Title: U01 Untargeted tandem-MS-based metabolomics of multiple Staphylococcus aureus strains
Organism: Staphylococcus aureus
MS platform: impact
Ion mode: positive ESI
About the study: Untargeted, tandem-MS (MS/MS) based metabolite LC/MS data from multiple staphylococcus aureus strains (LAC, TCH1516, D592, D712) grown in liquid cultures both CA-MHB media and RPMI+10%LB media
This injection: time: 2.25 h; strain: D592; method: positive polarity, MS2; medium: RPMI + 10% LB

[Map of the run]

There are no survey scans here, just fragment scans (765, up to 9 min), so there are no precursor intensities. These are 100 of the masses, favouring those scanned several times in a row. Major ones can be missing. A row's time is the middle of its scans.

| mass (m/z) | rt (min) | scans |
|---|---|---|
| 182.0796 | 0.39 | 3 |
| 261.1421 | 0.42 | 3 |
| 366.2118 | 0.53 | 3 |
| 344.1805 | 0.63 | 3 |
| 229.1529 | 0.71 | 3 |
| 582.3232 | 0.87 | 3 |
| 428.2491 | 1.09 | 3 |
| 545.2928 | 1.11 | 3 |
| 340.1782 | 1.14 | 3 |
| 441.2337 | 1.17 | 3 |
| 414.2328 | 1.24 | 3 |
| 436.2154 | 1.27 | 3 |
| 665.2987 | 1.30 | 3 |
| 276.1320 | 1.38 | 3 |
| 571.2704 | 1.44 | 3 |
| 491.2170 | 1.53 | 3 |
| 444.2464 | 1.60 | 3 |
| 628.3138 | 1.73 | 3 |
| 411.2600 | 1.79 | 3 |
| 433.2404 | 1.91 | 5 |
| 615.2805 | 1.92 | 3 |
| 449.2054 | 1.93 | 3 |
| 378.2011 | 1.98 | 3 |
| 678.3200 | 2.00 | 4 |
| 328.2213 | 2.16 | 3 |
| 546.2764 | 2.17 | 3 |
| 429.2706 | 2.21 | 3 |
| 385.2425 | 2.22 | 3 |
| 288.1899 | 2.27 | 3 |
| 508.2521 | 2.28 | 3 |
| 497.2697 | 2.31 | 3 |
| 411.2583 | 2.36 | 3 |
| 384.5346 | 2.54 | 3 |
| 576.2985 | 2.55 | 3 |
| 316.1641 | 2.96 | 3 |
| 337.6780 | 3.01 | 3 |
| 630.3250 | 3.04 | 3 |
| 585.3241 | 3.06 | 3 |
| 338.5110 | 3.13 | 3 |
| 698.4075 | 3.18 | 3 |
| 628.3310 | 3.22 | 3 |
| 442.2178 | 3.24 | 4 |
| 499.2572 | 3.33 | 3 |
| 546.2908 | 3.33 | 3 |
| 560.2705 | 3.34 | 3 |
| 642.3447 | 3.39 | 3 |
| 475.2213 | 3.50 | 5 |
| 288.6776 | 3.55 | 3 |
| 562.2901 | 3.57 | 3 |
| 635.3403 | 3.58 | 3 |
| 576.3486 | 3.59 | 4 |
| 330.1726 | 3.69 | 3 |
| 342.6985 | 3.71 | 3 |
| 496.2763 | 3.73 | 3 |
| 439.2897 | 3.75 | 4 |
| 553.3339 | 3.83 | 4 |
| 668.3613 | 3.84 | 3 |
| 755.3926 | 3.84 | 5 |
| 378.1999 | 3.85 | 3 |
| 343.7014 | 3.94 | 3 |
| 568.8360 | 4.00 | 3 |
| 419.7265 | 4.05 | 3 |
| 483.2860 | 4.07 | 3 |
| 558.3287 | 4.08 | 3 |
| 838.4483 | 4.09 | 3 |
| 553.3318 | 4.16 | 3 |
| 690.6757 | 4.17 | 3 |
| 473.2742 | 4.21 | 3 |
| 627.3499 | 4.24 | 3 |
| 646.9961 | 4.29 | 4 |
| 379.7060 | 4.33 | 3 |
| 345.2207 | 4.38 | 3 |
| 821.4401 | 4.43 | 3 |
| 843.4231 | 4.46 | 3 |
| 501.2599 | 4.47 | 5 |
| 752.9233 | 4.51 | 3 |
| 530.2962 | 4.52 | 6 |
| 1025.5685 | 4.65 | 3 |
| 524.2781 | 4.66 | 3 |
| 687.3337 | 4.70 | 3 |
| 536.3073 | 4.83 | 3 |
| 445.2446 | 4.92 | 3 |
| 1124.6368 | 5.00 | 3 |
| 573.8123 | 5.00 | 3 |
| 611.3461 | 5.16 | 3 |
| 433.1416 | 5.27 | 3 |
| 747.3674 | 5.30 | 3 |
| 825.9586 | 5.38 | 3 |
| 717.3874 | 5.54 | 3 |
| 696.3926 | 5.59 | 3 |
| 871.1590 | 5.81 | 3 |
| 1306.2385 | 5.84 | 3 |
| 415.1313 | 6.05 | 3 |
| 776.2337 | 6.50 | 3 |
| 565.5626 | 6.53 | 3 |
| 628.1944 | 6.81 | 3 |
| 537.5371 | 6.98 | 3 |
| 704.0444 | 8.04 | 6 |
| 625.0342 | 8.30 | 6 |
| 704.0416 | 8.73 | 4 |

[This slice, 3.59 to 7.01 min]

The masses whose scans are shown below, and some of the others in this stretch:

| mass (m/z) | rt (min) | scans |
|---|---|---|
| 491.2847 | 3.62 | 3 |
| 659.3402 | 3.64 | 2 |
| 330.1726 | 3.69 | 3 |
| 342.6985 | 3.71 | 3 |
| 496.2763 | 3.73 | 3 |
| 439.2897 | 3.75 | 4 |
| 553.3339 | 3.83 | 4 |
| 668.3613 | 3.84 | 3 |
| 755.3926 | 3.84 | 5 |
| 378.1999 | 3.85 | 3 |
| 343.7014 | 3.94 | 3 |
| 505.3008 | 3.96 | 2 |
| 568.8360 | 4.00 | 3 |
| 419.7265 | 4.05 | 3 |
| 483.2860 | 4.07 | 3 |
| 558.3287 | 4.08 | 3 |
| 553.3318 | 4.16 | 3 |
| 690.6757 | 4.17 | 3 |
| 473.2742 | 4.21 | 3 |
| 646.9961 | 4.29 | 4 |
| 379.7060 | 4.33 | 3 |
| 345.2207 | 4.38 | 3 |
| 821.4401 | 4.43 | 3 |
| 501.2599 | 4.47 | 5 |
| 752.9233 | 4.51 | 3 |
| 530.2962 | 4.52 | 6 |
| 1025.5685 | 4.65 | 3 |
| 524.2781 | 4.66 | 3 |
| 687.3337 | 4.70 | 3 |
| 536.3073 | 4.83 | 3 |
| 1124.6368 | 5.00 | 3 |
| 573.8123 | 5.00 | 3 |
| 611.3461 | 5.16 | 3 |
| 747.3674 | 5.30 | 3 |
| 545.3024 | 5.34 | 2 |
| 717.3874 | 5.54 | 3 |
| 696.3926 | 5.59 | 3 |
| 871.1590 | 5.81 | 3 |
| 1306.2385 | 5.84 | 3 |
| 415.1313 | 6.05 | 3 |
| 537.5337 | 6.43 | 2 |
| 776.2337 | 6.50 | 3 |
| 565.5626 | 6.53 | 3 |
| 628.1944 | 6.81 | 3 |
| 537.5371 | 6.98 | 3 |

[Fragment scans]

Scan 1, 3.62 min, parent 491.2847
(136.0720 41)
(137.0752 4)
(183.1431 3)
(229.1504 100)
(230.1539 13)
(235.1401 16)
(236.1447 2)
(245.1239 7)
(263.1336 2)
Ion formula C25H39N4O6+; adduct and structure open. Some main peaks are unassigned, so the spectrum may be mixed.

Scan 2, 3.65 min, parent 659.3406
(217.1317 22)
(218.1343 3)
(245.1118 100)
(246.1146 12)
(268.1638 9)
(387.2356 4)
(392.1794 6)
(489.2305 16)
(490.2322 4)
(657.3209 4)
[M+H]+ of C32H46N6O9; probably CC(NC(=O)C(N)C(C)C)C(=O)N1CCCC1C(=O)NC(Cc1ccccc1)C(=O)N1CCCC1C(=O)NC(CCC(=O)O)C(=O)O or a near isomer. Estimated probability 0.80. Class: Carboxylic acids and derivatives.
Peaks: 217.1317 = C13H17N2O+; 268.1638 = C13H22N3O3+; 392.1794 = C19H26N3O6+

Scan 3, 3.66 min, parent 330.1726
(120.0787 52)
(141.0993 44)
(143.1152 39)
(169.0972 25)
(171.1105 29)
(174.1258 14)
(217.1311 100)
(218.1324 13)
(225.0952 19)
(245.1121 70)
No confident match or formula.

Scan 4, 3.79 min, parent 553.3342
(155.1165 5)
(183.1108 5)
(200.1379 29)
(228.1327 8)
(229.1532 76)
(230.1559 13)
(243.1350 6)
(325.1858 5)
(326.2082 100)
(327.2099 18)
Tentatively CCC(C)C(NC(=O)C(N)CC(N)=O)C(=O)N1CCCC1C(=O)N1CCCC1C(=O)NC(CC(C)C)C(=O)O or a related isomer (C26H44N6O7, [M+H]+). Estimated probability 0.52.
Peaks: 155.1165 = C8H15N2O+; 200.1379 = C9H18N3O2+; 228.1327 = C10H18N3O3+; 229.1532 = C11H21N2O3+; 325.1858 = C15H25N4O4+

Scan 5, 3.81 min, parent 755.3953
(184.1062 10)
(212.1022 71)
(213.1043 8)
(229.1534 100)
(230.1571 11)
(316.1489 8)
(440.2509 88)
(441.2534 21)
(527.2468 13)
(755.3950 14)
Ion C33H55N8O12+, likely [M+H]+ of C33H54N8O12; structure open. Estimated probability 0.86.
Peaks: 184.1062 = C8H14N3O2+; 212.1022 = C9H14N3O3+; 229.1534 = C11H21N2O3+; 755.3950 = C33H55N8O12+ precursor

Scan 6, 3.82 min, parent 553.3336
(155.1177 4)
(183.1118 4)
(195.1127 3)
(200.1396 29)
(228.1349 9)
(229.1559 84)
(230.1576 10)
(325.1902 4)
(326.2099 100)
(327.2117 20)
Tentatively CCC(C)C(NC(=O)C(N)CC(N)=O)C(=O)N1CCCC1C(=O)N1CCCC1C(=O)NC(CC(C)C)C(=O)O or a related isomer (C26H44N6O7, [M+H]+). Estimated probability 0.52. Class: Polypeptides.
Peaks: 155.1177 = C8H15N2O+; 326.2099 = C21H28NO2+

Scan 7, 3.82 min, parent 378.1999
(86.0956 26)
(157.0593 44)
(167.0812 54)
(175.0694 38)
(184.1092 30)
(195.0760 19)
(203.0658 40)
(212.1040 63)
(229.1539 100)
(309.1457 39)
Reads as magnesium adduct ion (MgC18H30N2O5+). Estimated probability 0.60.

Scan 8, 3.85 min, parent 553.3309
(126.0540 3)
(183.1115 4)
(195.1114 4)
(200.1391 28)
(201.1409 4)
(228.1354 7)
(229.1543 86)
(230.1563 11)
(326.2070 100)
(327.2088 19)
Tentatively CCC(C)C(NC(=O)C(N)CC(N)=O)C(=O)N1CCCC1C(=O)N1CCCC1C(=O)NC(CC(C)C)C(=O)O or a related isomer (C26H44N6O7, [M+H]+). Estimated probability 0.52. Class: Polypeptides.
Peaks: 195.1114 = C10H15N2O2+; 200.1391 = C9H18N3O2+; 229.1543 = C11H21N2O3+

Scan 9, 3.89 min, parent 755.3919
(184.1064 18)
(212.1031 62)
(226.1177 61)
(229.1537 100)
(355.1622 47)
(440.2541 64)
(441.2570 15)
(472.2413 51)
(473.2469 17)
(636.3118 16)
Ion C33H55N8O12+, likely [M+H]+ of C33H54N8O12; structure open. Estimated probability 0.81.
Peaks: 184.1064 = C8H14N3O2+; 226.1177 = C10H16N3O3+; 229.1537 = C11H21N2O3+

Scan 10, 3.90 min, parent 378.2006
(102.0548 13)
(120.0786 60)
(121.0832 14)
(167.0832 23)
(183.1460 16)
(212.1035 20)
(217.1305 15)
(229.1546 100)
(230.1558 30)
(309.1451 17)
Best ion formula, uncertain: C19H28N3O5+. A better scan would help confirm this. Estimated probability 0.78.
Peaks: 102.0548 = C4H8NO2+; 229.1546 = C11H21N2O3+

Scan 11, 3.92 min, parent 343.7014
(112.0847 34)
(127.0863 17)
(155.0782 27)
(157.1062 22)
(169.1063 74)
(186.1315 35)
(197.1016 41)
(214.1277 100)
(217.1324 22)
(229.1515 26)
No annotation.

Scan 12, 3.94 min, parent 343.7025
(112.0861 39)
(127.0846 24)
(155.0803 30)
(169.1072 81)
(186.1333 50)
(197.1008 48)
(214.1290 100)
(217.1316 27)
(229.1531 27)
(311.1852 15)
Unassigned.

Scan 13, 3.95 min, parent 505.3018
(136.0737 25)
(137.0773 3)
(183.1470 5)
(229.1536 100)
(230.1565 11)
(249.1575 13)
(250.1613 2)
Tentatively CCC(C)C(NC(=O)C1CCCN1C(=O)C(NC(=O)C(N)Cc1ccc(O)cc1)C(C)CC)C(=O)O or a related isomer (C26H40N4O6, [M+H]+). Estimated probability 0.53. Class: Polypeptides.
Peaks: 183.1470 = C10H19N2O+; 229.1536 = C11H21N2O3+; 249.1575 = C14H21N2O2+
Chance of each structure for C26H40N4O6 [M+H]+: CCC(C)C(NC(=O)C1CCCN1C(=O)C(NC(=O)C(N)Cc1ccc(O)cc1)C(C)CC)C(=O)O 0.38; CCC(C)C(NC(=O)C1CCCN1C(=O)C(CC(C)C)NC(=O)C(N)Cc1ccc(O)cc1)C(=O)O (in silico) 0.03; CCC(C)C(NC(=O)C(N)Cc1ccc(O)cc1)C(=O)N1CCCC1C(=O)NC(CC(C)C)C(=O)O (in silico) 0.03; not listed 0.56

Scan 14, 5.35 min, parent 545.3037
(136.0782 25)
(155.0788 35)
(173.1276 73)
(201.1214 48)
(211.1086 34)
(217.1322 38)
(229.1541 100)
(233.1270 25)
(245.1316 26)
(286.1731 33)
Unknown.

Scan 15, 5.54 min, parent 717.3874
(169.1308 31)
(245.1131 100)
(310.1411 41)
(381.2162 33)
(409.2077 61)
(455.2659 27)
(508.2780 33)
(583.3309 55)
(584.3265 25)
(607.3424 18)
No annotation.

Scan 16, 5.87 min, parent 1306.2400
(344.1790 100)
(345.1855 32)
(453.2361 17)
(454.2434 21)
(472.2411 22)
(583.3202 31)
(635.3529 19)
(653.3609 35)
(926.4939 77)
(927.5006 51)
Unassigned.

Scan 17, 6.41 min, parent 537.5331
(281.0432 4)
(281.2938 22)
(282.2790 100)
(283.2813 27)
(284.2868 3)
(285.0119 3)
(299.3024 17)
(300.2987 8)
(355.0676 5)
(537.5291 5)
Tentatively N-[2-(hexadecanoylamino)ethyl]hexadecanamide, CCCCCCCCCCCCCCCC(=O)NCCNC(=O)CCCCCCCCCCCCCCC or a related isomer (C34H68N2O2, [M+H]+). Estimated probability 0.66. Class: Fatty Acyls.
Peaks: 281.2938 = C18H37N2+; 282.2790 = C18H36NO+; 299.3024 = C18H39N2O+; 537.5291 = C34H69N2O2+ precursor

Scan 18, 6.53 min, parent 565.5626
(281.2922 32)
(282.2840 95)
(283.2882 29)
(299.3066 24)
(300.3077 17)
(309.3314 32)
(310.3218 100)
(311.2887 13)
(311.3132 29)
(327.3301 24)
Ion formula C36H73N2O2+; adduct and structure open. A better scan would help confirm this. Some main peaks are unassigned, so the spectrum may be mixed.

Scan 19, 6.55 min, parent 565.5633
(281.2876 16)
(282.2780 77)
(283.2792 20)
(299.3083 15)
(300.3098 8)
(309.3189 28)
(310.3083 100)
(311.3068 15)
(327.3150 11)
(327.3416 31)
[M+H]+ of C36H72N2O2; probably N-[2-(hexadecanoylamino)ethyl]octadecanamide, CCCCCCCCCCCCCCCCCC(=O)NCCNC(=O)CCCCCCCCCCCCCCC or a near isomer. Estimated probability 0.71. Class: Fatty Acyls. A better scan would help confirm this.
Peaks: 282.2780 = C18H36NO+; 310.3083 = C20H40NO+; 311.3068 = C19H39N2O+

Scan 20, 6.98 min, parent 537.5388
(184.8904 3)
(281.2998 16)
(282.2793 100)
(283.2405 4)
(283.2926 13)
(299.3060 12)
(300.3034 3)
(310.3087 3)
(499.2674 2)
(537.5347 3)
Tentatively N-[2-(hexadecanoylamino)ethyl]hexadecanamide, CCCCCCCCCCCCCCCC(=O)NCCNC(=O)CCCCCCCCCCCCCCC or a related isomer (C34H68N2O2, [M+H]+). Estimated probability 0.69. Class: Fatty Acyls.
Peaks: 282.2793 = C18H36NO+; 299.3060 = C18H39N2O+; 537.5347 = C34H69N2O2+ precursor

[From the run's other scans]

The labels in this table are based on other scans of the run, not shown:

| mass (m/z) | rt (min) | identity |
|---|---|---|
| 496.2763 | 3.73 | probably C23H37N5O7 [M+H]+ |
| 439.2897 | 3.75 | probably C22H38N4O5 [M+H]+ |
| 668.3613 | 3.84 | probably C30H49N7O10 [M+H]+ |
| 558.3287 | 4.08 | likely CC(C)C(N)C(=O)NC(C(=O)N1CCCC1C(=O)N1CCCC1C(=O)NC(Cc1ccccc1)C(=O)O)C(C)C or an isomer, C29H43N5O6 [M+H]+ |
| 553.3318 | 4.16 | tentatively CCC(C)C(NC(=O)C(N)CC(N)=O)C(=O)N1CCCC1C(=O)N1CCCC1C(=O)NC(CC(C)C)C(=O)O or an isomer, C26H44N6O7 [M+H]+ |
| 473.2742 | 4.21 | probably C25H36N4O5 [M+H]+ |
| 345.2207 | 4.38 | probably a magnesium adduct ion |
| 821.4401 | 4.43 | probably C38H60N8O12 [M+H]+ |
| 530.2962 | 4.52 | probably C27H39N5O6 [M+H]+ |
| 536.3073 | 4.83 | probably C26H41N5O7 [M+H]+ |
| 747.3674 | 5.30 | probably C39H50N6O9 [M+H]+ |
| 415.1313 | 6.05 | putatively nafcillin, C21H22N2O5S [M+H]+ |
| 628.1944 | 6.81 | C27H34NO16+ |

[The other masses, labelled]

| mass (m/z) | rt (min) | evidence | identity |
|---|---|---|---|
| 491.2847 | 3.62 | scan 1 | probably C25H39N4O6+ (the spectrum may be mixed) |
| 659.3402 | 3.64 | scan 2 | likely CC(NC(=O)C(N)C(C)C)C(=O)N1CCCC1C(=O)NC(Cc1ccccc1)C(=O)N1CCCC1C(=O)NC(CCC(=O)O)C(=O)O or an isomer, C32H46N6O9 [M+H]+ |
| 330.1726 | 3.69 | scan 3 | no label |
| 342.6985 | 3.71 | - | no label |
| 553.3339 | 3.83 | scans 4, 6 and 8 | tentatively CCC(C)C(NC(=O)C(N)CC(N)=O)C(=O)N1CCCC1C(=O)N1CCCC1C(=O)NC(CC(C)C)C(=O)O or an isomer, C26H44N6O7 [M+H]+ |
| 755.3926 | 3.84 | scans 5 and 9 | probably C33H54N8O12 [M+H]+ |
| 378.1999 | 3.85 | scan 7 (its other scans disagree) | probably a magnesium adduct ion |
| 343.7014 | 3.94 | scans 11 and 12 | no label |
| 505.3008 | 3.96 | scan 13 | tentatively CCC(C)C(NC(=O)C1CCCN1C(=O)C(NC(=O)C(N)Cc1ccc(O)cc1)C(C)CC)C(=O)O or an isomer, C26H40N4O6 [M+H]+ |
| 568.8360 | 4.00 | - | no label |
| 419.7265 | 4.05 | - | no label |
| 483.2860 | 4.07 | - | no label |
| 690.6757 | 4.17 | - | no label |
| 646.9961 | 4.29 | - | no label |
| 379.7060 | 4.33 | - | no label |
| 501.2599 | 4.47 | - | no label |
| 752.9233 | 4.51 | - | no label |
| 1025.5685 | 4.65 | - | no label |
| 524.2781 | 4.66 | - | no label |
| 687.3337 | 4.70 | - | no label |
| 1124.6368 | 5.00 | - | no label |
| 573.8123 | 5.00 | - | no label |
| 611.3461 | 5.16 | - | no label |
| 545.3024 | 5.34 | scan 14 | no label |
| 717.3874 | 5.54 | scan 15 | no label |
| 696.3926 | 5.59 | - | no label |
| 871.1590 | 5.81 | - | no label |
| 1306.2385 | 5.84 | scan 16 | no label |
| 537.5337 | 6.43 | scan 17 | tentatively N-[2-(hexadecanoylamino)ethyl]hexadecanamide or an isomer, C34H68N2O2 [M+H]+, usually a lab contaminant |
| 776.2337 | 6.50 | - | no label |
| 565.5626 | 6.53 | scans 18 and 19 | likely N-[2-(hexadecanoylamino)ethyl]octadecanamide or an isomer, C36H72N2O2 [M+H]+, usually a lab contaminant |
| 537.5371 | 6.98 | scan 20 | tentatively N-[2-(hexadecanoylamino)ethyl]hexadecanamide or an isomer, C34H68N2O2 [M+H]+, usually a lab contaminant |